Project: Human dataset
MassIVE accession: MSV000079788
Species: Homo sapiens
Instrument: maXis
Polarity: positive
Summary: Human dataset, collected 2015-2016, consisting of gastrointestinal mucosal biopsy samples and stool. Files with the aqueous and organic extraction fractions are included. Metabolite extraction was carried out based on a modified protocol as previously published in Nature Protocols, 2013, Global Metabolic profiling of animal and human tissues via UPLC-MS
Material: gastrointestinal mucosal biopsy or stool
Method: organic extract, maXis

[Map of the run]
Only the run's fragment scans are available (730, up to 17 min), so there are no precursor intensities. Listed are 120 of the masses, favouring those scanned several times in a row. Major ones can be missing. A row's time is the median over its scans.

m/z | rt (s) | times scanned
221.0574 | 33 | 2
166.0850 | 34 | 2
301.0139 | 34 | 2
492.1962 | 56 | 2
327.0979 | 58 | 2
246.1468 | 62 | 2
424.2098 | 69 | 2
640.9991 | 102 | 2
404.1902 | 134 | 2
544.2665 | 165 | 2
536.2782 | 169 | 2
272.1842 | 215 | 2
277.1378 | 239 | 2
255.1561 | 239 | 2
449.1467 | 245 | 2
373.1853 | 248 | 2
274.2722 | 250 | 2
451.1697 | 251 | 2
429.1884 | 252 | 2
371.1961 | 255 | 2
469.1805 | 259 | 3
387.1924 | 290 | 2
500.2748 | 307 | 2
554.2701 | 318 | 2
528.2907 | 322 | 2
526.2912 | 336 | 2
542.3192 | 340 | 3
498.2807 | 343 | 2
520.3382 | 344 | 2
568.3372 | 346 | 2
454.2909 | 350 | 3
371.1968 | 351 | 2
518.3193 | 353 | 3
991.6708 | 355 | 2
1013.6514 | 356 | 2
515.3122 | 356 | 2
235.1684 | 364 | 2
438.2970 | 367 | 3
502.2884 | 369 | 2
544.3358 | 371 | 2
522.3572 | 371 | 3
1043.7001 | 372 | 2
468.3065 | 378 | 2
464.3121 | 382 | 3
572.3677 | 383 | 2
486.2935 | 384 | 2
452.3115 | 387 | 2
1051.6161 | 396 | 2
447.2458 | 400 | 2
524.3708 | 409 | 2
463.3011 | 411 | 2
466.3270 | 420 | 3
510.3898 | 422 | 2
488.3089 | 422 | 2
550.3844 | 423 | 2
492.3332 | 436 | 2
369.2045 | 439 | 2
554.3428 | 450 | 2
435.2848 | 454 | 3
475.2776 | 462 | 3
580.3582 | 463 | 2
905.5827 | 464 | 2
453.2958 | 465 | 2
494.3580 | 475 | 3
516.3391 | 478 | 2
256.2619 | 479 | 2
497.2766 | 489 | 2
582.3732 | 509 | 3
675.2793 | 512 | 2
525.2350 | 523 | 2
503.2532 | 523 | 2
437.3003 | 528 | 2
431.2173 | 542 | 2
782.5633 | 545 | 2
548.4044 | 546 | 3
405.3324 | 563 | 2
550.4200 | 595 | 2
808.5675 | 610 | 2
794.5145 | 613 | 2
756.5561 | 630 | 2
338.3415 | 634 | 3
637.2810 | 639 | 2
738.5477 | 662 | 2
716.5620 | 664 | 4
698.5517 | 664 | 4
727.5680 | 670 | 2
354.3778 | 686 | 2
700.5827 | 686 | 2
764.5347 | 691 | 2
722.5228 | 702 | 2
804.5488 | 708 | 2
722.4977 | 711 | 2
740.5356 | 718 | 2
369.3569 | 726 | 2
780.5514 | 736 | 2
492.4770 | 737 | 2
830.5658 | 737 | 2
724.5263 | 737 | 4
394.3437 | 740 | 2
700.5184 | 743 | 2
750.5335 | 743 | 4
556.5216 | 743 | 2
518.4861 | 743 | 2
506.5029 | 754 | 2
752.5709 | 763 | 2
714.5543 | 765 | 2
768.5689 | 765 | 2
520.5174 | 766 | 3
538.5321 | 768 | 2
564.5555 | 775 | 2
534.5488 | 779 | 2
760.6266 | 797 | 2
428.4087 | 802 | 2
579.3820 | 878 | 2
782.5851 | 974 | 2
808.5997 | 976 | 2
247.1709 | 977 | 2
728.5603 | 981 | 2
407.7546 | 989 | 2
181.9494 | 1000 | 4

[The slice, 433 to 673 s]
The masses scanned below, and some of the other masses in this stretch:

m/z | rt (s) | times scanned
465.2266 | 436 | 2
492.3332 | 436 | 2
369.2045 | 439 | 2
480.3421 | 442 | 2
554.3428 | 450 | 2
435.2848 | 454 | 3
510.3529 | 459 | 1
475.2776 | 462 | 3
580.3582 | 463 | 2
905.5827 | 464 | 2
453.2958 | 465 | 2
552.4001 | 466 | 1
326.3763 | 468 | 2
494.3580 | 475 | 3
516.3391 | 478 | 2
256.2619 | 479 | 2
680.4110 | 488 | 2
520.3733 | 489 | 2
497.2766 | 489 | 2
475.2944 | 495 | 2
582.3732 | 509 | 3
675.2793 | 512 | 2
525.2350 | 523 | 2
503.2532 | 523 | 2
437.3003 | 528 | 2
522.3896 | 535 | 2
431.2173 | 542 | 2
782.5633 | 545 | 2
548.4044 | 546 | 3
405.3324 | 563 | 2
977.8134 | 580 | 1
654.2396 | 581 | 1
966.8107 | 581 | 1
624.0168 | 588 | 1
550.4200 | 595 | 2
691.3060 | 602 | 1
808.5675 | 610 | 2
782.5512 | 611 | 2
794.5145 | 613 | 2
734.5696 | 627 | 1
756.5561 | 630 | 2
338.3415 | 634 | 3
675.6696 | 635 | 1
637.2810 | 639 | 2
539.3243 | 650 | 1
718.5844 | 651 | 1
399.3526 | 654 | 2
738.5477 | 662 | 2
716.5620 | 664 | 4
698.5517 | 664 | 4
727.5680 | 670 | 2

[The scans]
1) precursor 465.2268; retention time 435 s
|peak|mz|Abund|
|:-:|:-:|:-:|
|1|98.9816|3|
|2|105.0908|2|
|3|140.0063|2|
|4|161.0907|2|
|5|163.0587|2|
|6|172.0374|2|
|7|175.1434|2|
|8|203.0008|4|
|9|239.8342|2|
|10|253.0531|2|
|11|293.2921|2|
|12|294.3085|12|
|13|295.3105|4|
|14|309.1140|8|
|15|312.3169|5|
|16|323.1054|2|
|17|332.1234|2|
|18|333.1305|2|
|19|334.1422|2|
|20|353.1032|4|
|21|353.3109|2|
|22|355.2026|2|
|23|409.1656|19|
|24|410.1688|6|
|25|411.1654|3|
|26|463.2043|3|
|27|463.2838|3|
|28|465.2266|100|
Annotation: Mass differences fit C4H8 to 409.1656. Low-mass fragments fit 161.0907 C6H13N2O3+, 105.0908 C5H13O2+. Formula: undetermined. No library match.

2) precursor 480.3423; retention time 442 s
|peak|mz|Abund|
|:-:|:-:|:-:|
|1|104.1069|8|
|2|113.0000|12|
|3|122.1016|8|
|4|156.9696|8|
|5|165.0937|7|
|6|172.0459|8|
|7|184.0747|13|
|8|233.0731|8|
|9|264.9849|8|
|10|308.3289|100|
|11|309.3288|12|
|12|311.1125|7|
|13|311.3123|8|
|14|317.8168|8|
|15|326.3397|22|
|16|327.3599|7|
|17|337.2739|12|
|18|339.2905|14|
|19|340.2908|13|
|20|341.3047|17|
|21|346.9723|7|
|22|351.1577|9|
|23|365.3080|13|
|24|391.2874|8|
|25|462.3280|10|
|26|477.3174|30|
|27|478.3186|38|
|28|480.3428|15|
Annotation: Tentatively the lipid LPE O-19:1 (C24H50NO6P, [M+H]+). A better scan would help confirm this.
Annotated peaks: 104.1069 = C5H14NO+; 113.0000 = CH6O4P+; 308.3289 = C21H42N+ (loss of C3H9O6P); 326.3397 = C21H44NO+ (loss of C3H7O5P); 327.3599 = C22H47O+ (loss of C2H4NO5P); 337.2739 = C21H37O3+; 339.2905 = C21H39O3+; 341.3047 = C21H41O3+ (loss of C3H10NO3P); 480.3428 = precursor

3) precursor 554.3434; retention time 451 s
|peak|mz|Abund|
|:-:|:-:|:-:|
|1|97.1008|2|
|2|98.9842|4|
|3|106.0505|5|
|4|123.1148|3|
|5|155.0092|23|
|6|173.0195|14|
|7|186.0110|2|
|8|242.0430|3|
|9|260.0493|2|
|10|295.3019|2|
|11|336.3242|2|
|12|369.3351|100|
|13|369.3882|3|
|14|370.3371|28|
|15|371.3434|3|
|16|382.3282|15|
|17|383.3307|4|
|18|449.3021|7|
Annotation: Probably LPS 20:0, C26H52NO9P, as [M+H]+.
Annotated peaks: 106.0505 = C3H8NO3+; 155.0092 = C3H8O5P+; 173.0195 = C3H10O6P+; 369.3351 = C23H45O3+ (loss of C3H8NO6P); 382.3282 = C23H44NO3+ (loss of C3H9O6P); 449.3021 = C23H46O6P+ (loss of C3H7NO3)

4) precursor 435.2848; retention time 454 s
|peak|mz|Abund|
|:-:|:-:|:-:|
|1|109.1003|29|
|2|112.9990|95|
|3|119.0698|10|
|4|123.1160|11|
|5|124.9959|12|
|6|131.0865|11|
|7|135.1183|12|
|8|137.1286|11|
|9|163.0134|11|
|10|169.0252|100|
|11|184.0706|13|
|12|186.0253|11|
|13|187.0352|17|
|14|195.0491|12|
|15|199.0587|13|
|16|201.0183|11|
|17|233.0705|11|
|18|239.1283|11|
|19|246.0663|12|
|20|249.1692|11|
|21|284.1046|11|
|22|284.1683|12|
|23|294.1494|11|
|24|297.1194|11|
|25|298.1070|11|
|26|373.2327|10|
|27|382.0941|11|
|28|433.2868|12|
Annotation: Best ion formula, uncertain: C22H44O6P+. A better scan would help confirm this.

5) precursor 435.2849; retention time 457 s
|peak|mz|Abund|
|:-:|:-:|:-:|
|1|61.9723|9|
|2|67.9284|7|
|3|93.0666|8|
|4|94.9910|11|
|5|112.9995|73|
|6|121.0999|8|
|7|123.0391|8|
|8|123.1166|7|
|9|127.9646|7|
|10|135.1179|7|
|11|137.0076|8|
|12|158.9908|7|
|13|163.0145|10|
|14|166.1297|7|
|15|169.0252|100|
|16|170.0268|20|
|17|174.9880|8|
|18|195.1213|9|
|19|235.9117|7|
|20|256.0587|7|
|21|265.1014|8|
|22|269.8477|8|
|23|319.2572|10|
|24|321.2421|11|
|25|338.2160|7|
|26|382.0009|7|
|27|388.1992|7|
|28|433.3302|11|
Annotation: Best ion formula, uncertain: C22H44O6P+. A better scan would help confirm this.
Annotated peaks: 112.9995 = CH6O4P+; 121.0999 = C9H13+; 123.1166 = C9H15+; 163.0145 = C5H8O4P+; 169.0252 = C4H10O5P+; 321.2421 = C20H33O3+

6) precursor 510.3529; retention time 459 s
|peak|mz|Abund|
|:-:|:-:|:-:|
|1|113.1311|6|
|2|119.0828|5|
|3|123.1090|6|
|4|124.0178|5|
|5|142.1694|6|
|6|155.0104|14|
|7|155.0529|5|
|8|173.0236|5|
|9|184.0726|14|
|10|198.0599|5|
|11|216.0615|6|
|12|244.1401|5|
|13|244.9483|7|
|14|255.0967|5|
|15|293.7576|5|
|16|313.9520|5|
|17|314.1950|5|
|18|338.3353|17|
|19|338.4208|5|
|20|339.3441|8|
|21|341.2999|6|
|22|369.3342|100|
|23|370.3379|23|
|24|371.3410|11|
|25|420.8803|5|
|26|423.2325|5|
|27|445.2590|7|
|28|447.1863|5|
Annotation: Composition C25H53NO7P+; not identified further. Likely class: Glycerophospholipids.
Annotated peaks: 113.1311 = C8H17+; 155.0104 = C3H8O5P+; 216.0615 = C5H15NO6P+; 255.0967 = C9H20O6P+; 369.3342 = C23H45O3+ (loss of C2H8NO4P)

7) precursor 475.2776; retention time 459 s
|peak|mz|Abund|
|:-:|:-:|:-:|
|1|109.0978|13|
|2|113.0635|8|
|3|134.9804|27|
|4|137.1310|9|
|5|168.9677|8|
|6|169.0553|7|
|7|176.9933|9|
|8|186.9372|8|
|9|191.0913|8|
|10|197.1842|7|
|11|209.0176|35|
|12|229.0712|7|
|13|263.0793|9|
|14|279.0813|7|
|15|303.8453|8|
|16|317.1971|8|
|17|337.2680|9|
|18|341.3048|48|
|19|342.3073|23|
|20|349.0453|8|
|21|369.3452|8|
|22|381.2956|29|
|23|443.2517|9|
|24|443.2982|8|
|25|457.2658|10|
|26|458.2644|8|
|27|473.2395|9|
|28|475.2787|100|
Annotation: [M+Na]+ of C22H45O7P; a weak lead is CCCCCCCCCCCCCCCCCC(=O)OCC(O)COP(=O)(O)OC or something close to it.

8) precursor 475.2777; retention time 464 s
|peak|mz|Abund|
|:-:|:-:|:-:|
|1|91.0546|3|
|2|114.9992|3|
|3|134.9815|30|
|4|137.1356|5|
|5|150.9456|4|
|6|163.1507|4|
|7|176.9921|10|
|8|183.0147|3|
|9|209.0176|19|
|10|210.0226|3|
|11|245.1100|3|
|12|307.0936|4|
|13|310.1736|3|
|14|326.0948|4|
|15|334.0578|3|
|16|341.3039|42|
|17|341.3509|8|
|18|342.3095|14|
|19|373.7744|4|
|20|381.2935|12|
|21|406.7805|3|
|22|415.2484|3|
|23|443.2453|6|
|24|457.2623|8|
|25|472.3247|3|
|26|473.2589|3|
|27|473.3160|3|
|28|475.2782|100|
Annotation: Ion C22H45NaO7P+, likely [M+Na]+ of C22H45O7P; structure open. Likely class: Glycerophospholipids.
Chance of each structure for C22H45O7P [M+Na]+: CCCCCCCCCCCCCCCCCC(=O)OCC(O)COP(=O)(O)OC, p=44%; (2-methoxy-3-phosphonooxypropyl) octadecanoate, CCCCCCCCCCCCCCCCCC(=O)OCC(COP(=O)(O)O)OC, p=4%; none of these, p=52%
Annotated peaks: 91.0546 = C7H7+; 114.9992 = C2H4NaO4+; 134.9815 = CH5NaO4P+; 176.9921 = C3H7NaO5P+; 209.0176 = C4H11NaO6P+; 341.3039 = C21H41O3+ (loss of CH4NaO4P); 381.2935 = C21H42NaO4+ (loss of CH3O3P); 475.2782 = precursor

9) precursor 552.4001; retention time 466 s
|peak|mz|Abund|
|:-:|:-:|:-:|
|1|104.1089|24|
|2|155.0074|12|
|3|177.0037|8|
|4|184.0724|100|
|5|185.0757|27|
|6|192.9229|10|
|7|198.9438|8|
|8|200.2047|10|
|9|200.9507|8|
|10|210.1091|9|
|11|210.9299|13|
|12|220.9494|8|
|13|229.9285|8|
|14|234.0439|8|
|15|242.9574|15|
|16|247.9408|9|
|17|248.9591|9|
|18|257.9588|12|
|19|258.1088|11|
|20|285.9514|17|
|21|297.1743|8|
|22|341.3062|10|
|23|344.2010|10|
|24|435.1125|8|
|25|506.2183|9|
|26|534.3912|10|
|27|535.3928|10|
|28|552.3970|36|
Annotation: Ion C28H59NO7P+, likely [M+H]+ of C28H58NO7P; structure open.

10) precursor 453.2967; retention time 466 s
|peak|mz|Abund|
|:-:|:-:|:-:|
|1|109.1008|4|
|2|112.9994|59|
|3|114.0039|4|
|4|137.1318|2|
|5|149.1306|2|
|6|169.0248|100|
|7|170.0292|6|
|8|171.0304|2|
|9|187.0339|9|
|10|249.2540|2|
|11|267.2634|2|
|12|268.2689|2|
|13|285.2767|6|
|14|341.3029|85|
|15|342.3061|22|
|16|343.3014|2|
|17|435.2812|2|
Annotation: Elutes with scan 7, and together they fit one molecule, C22H45O7P, as [M+Na]+ there and [M+H]+ here. [M+H]+ of C22H45O7P; a weak lead is CCCCCCCCCCCCCCCCCC(=O)OCC(O)COP(=O)(O)OC or something close to it. Likely class: Glycerophospholipids.
Chance of each structure for C22H45O7P [M+H]+: CCCCCCCCCCCCCCCCCC(=O)OCC(O)COP(=O)(O)OC, p=38%; CCCCCCCCCCCCCCCCCC(=O)OC(CO)COP(=O)(O)OC (in silico), p=3%; none of these, p=59%
Annotated peaks: 109.1008 = C8H13+; 112.9994 = CH6O4P+; 169.0248 = C4H10O5P+; 285.2767 = C18H37O2+ (loss of C4H9O5P); 341.3029 = C21H41O3+ (loss of CH5O4P)

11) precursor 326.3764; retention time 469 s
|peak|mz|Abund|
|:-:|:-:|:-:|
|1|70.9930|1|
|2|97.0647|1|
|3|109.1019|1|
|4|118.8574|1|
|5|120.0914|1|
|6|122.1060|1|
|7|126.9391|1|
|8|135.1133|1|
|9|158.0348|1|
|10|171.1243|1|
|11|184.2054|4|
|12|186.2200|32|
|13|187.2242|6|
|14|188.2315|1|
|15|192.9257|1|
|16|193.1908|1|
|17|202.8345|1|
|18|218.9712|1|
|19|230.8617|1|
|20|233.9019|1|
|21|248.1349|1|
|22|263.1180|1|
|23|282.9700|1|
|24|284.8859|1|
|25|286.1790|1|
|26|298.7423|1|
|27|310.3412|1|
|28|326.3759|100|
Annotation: [M]+ of C22H48N; a weak lead is Didecyl-dimethylammonium, CCCCCCCCCC[N+](C)(C)CCCCCCCCCC or something close to it. Likely class: Organonitrogen compounds.
Annotated peaks: 184.2054 = C12H26N+ (loss of C10H22); 186.2200 = C12H28N+ (loss of C10H20); 326.3759 = precursor

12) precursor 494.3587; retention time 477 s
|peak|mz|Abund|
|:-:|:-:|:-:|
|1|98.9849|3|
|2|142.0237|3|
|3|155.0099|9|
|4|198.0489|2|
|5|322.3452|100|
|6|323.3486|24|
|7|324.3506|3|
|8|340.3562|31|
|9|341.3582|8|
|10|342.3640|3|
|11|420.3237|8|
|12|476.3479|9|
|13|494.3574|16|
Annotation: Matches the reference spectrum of LPE O-20:1: C25H52NO6P, ion [M+H]+. (ether lysophosphatidylethanolamine).
Annotated peaks: 155.0099 = C3H8O5P+; 322.3452 = C22H44N+ (loss of C3H9O6P); 340.3562 = C22H46NO+ (loss of C3H7O5P); 420.3237 = C22H47NO4P+ (loss of C3H6O2); 476.3479 = C25H51NO5P+ (loss of H2O); 494.3574 = precursor

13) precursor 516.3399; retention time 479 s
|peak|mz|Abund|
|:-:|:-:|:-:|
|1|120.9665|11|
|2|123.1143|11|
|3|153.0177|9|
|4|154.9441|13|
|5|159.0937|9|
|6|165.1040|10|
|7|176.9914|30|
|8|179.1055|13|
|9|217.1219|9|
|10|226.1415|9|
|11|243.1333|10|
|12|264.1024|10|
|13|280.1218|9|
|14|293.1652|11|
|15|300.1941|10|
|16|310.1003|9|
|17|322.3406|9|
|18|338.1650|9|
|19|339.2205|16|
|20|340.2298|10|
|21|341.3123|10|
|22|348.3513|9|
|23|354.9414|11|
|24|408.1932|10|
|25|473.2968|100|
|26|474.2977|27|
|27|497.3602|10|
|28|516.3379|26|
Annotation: Elutes with scan 12, and the two masses fit one molecule, C25H52NO6P, as [M+H]+ there and [M+Na]+ here. Tentatively the lipid LPE O-20:1 (C25H52NO6P, [M+Na]+). A better scan would help confirm this.
Annotated peaks: 176.9914 = C3H7NaO5P+; 179.1055 = C11H15O2+; 217.1219 = C14H17O2+; 300.1941 = C12H31NO5P+; 473.2968 = C23H47NaO6P+ (loss of C2H5N); 516.3379 = precursor

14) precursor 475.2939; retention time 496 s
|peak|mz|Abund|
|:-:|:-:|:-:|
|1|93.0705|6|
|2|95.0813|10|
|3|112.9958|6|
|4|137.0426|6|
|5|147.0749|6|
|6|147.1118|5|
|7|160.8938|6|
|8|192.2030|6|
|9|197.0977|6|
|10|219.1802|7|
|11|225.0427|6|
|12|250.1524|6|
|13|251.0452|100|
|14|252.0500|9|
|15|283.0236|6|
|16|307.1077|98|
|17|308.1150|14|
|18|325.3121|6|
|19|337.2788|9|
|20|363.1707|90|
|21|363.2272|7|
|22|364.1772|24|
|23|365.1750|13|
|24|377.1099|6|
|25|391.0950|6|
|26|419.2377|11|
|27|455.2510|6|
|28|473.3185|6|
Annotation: Ion C28H44O4P+, likely [M+H]+ of C28H43O4P; structure open. Likely class: Organic phosphoric acids and derivatives.
Chance of each structure for C28H43O4P [M+H]+: bis(2,4-ditert-butylphenyl) hydrogen phosphate, CC(C)(C)c1ccc(OP(=O)(O)Oc2ccc(C(C)(C)C)cc2C(C)(C)C)c(C(C)(C)C)c1, p=58%; none of these, p=42%
Annotated peaks: 93.0705 = C7H9+; 251.0452 = C12H12O4P+; 307.1077 = C16H20O4P+ (loss of C12H24); 363.1707 = C20H28O4P+ (loss of C8H16)

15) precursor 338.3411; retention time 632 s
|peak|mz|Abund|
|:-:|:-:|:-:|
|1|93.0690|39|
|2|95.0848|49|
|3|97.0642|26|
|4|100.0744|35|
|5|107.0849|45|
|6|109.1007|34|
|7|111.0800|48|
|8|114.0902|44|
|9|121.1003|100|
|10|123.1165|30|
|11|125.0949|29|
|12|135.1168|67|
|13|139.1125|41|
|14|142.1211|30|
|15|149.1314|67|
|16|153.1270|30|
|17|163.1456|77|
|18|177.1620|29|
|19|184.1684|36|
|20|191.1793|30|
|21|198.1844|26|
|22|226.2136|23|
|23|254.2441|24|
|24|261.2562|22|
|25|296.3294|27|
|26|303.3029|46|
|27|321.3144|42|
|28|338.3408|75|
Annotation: Ion C22H44NO+, likely [M+H]+ of C22H43NO; structure open. Likely class: Fatty Acyls.
Annotated peaks: 93.0690 = C7H9+; 95.0848 = C7H11+; 97.0642 = C6H9O+; 100.0744 = C5H10NO+; 107.0849 = C8H11+; 109.1007 = C8H13+; 111.0800 = C7H11O+; 114.0902 = C6H12NO+; 121.1003 = C9H13+; 123.1165 = C9H15+; 125.0949 = C8H13O+; 135.1168 = C10H15+; 139.1125 = C9H15O+ (loss of C13H29N); 142.1211 = C8H16NO+ (loss of C14H28); 149.1314 = C11H17+; 153.1270 = C10H17O+ (loss of C12H27N); 177.1620 = C13H21+; 184.1684 = C11H22NO+ (loss of C11H22); 198.1844 = C12H24NO+ (loss of C10H20); 261.2562 = C19H33+; 296.3294 = C20H42N+ (loss of C2H2O); 303.3029 = C22H39+ (loss of H2O + NH3); 321.3144 = C22H41O+ (loss of NH3); 338.3408 = precursor

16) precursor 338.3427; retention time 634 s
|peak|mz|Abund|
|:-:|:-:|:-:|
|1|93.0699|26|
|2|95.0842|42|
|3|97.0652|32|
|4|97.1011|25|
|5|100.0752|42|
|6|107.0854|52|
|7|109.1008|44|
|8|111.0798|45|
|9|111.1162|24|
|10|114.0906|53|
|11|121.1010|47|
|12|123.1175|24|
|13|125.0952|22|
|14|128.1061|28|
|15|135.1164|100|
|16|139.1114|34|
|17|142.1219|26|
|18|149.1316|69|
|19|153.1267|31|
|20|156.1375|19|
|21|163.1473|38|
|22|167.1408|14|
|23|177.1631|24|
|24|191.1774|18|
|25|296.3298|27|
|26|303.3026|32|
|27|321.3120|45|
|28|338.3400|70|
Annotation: Composition C22H44NO+; not identified further. Likely class: Fatty Acyls.
Annotated peaks: 93.0699 = C7H9+; 95.0842 = C7H11+; 97.0652 = C6H9O+; 97.1011 = C7H13+; 100.0752 = C5H10NO+; 107.0854 = C8H11+; 109.1008 = C8H13+; 111.0798 = C7H11O+; 111.1162 = C8H15+; 114.0906 = C6H12NO+; 121.1010 = C9H13+; 123.1175 = C9H15+; 125.0952 = C8H13O+; 128.1061 = C7H14NO+; 135.1164 = C10H15+; 139.1114 = C9H15O+ (loss of C13H29N); 142.1219 = C8H16NO+ (loss of C14H28); 149.1316 = C11H17+; 153.1267 = C10H17O+ (loss of C12H27N); 156.1375 = C9H18NO+ (loss of C13H26); 163.1473 = C12H19+; 177.1631 = C13H21+; 296.3298 = C20H42N+ (loss of C2H2O); 303.3026 = C22H39+ (loss of H2O + NH3); 321.3120 = C22H41O+ (loss of NH3); 338.3400 = precursor

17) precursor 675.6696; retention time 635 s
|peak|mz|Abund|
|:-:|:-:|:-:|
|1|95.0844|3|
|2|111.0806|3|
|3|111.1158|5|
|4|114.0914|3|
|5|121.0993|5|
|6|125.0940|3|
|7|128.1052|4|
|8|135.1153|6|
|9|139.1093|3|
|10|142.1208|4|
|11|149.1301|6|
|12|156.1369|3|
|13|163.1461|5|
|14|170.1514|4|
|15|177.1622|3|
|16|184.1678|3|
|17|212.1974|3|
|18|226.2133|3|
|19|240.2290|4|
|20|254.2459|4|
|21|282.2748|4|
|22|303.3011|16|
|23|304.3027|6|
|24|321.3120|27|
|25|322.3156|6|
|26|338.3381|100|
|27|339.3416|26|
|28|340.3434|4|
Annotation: Composition C44H87N2O2+; not identified further. Likely class: Fatty Acyls.
Annotated peaks: 111.1158 = C8H15+; 128.1052 = C7H14NO+; 135.1153 = C10H15+; 163.1461 = C12H19+; 321.3120 = C22H41O+; 338.3381 = C22H44NO+

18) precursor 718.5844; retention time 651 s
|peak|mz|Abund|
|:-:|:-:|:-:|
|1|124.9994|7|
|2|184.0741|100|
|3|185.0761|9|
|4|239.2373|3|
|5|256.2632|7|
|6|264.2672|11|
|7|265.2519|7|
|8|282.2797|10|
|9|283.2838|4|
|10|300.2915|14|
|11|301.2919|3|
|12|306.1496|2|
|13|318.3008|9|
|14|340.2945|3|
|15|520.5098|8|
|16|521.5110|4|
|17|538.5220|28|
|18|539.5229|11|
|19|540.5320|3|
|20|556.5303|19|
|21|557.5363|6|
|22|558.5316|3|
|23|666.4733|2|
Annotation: C40H80NO9+ fits the precursor's mass; [M+H]+ of C40H79NO9. Structure not assigned.
Annotated peaks: 256.2632 = C16H34NO+; 264.2672 = C18H34N+; 265.2519 = C18H33O+; 282.2797 = C18H36NO+; 318.3008 = C18H40NO3+; 520.5098 = C34H66NO2+ (loss of C6H14O7); 538.5220 = C34H68NO3+ (loss of C6H12O6); 556.5303 = C34H70NO4+ (loss of C6H10O5)

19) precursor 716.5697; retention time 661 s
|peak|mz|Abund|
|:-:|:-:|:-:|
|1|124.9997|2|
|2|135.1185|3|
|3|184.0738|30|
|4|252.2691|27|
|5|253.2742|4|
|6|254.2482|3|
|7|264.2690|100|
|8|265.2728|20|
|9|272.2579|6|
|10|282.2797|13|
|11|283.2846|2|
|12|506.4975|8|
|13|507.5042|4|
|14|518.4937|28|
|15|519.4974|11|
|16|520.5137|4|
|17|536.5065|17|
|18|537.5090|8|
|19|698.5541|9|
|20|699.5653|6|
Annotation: Level 3: C40H77NO9 | [M+H]+ | HexCer 34:1;O3 or isomer. Only the total of carbons and double bonds is known. Belongs to hexosylceramide.
Annotated peaks: 252.2691 = C17H34N+; 264.2690 = C18H34N+; 272.2579 = C16H34NO2+; 282.2797 = C18H36NO+

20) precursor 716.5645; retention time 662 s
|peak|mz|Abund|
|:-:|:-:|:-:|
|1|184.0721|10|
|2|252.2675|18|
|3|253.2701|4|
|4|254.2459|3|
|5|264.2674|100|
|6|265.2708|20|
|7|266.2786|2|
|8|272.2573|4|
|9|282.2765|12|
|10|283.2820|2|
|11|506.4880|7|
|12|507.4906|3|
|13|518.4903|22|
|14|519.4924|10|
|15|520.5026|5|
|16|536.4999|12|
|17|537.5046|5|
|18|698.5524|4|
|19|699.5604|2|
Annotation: Ion C40H78NO9+, likely [M+H]+ of C40H77NO9; structure open. Likely class: Sphingolipids.
Annotated peaks: 252.2675 = C17H34N+; 264.2674 = C18H34N+; 272.2573 = C16H34NO2+; 282.2765 = C18H36NO+; 506.4880 = C33H64NO2+; 518.4903 = C34H64NO2+ (loss of C6H14O7); 520.5026 = C34H66NO2+ (loss of C6H12O7); 536.4999 = C34H66NO3+ (loss of C6H12O6); 698.5524 = C40H76NO8+ (loss of H2O)

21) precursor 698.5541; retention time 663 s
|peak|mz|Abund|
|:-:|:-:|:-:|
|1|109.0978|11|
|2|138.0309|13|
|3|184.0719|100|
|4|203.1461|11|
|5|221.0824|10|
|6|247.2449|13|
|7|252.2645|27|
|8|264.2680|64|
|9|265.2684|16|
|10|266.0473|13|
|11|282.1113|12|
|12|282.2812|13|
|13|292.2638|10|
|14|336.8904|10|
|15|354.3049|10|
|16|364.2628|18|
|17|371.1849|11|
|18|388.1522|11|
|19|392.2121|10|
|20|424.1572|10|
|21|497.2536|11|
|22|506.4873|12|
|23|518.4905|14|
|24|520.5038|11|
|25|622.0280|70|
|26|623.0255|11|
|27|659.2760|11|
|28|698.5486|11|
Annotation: Comes out with scan 19, and the two masses fit one molecule, C40H77NO9, as [M+H]+ there and [M+H-H2O]+ here. From this scan alone: [M+H]+ of HexCer 18:1;O2/16:1, C40H75NO8 (rule-based lipid annotation).
Annotated peaks: 264.2680 = C18H34N+; 292.2638 = C19H34NO+; 364.2628 = C25H34NO+; 506.4873 = C33H64NO2+ (loss of C7H12O6); 518.4905 = C34H64NO2+ (loss of C6H12O6); 520.5038 = C34H66NO2+ (loss of C6H10O6); 698.5486 = precursor

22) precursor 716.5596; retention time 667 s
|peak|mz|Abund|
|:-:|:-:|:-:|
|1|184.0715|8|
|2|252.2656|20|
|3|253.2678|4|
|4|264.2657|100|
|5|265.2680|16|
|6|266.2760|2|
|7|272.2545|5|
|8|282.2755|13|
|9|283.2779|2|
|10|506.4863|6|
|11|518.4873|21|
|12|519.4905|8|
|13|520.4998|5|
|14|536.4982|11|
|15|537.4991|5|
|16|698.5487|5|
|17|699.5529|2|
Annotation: Ion C40H78NO9+, likely [M+H]+ of C40H77NO9; structure open. Likely class: Sphingolipids.
Annotated peaks: 252.2656 = C17H34N+; 264.2657 = C18H34N+; 518.4873 = C34H64NO2+ (loss of C6H14O7); 536.4982 = C34H66NO3+ (loss of C6H12O6); 698.5487 = C40H76NO8+ (loss of H2O)

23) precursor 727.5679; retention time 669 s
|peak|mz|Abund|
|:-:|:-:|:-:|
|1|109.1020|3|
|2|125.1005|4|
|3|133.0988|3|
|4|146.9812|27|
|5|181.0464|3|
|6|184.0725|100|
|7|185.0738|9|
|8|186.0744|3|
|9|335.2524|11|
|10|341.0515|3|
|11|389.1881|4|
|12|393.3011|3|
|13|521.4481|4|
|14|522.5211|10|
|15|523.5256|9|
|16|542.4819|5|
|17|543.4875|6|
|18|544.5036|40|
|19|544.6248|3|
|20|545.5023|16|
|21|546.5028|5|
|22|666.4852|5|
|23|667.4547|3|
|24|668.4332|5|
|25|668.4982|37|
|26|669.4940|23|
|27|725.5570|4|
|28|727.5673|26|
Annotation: Composition C39H81N2NaO6P+; not identified further.
Annotated peaks: 146.9812 = C2H5NaO4P+; 522.5211 = C34H68NO2+; 523.5256 = C38H67+; 668.4982 = C36H72NNaO6P+ (loss of C3H9N); 669.4940 = C35H71N2NaO6P+ (loss of C4H10); 727.5673 = precursor

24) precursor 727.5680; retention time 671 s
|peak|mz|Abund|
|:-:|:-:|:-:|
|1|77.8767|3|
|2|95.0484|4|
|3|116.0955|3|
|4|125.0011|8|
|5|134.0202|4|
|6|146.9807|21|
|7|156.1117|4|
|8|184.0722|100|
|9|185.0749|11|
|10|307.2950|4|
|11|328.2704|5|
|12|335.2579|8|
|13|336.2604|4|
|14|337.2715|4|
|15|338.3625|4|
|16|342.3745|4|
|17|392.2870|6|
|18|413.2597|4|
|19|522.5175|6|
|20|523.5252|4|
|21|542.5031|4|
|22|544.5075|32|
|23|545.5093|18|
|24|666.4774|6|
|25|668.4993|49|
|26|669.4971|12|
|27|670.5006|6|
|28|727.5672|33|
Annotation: Composition C39H81N2NaO6P+; not identified further.
Annotated peaks: 668.4993 = C36H72NNaO6P+ (loss of C3H9N); 669.4971 = C35H71N2NaO6P+ (loss of C4H10); 727.5672 = precursor

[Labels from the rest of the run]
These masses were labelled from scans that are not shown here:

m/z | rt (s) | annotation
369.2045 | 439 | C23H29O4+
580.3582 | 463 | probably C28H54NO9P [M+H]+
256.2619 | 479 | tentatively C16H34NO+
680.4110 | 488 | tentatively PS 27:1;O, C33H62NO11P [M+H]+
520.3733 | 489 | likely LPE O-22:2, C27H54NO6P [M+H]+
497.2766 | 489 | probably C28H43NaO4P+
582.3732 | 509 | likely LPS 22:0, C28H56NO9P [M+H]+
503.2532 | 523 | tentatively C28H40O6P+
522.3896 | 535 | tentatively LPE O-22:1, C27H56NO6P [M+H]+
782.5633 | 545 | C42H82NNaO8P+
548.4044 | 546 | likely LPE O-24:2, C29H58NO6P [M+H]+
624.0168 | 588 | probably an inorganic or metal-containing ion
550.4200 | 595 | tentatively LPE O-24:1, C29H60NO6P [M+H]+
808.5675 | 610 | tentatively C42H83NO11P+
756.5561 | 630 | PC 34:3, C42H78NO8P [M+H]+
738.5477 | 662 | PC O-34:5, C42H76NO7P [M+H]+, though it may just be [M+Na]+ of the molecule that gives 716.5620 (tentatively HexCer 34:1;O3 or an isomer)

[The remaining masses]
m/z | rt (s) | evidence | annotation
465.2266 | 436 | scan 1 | unassigned
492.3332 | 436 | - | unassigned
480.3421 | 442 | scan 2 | tentatively LPE O-19:1, C24H50NO6P [M+H]+
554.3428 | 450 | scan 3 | likely LPS 20:0, C26H52NO9P [M+H]+
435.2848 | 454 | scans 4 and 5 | tentatively C22H44O6P+
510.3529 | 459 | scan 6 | C25H53NO7P+
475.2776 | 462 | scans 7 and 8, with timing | probably [M+Na]+ of the molecule that gives 453.2958 (tentatively CCCCCCCCCCCCCCCCCC(=O)OCC(O)COP(=O)(O)OC or an isomer)
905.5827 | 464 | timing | probably [2M+H]+ of the molecule that gives 453.2958 (tentatively CCCCCCCCCCCCCCCCCC(=O)OCC(O)COP(=O)(O)OC or an isomer)
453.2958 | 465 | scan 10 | tentatively CCCCCCCCCCCCCCCCCC(=O)OCC(O)COP(=O)(O)OC or an isomer, C22H45O7P [M+H]+
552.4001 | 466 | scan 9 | probably C28H58NO7P [M+H]+
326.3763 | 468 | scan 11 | tentatively Didecyl-dimethylammonium or an isomer, C22H48N [M]+, usually a lab contaminant
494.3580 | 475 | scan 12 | putatively LPE O-20:1, C25H52NO6P [M+H]+
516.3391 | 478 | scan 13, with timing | probably [M+Na]+ of the molecule that gives 494.3580 (putatively LPE O-20:1)
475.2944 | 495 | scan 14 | probably C28H43O4P [M+H]+
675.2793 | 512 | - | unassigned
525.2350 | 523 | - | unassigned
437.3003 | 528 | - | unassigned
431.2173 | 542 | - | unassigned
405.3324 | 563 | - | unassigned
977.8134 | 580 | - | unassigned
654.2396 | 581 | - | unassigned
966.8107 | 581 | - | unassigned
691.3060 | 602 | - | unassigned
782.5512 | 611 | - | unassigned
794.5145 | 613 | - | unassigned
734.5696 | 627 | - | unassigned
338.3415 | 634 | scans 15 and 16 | probably C22H43NO [M+H]+
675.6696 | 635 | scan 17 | C44H87N2O2+
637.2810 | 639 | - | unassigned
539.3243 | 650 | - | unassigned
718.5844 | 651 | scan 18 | probably C40H79NO9 [M+H]+
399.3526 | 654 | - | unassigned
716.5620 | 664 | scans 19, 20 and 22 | tentatively HexCer 34:1;O3 or an isomer, C40H77NO9 [M+H]+
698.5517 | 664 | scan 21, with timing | HexCer 18:1;O2/16:1, C40H75NO8 [M+H]+, though it may just be [M+H-H2O]+ of the molecule that gives 716.5620 (tentatively HexCer 34:1;O3 or an isomer)
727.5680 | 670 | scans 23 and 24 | C39H81N2NaO6P+

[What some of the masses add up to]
- At 465 s, 3 masses probably come from one molecule, tentatively CCCCCCCCCCCCCCCCCC(=O)OCC(O)COP(=O)(O)OC or an isomer (C22H45O7P): 453.2958 [M+H]+, 475.2776 [M+Na]+ and 905.5827 [2M+H]+.
- At 475 s, 2 masses probably come from one molecule, putatively LPE O-20:1 (C25H52NO6P): 494.3580 [M+H]+ and 516.3391 [M+Na]+.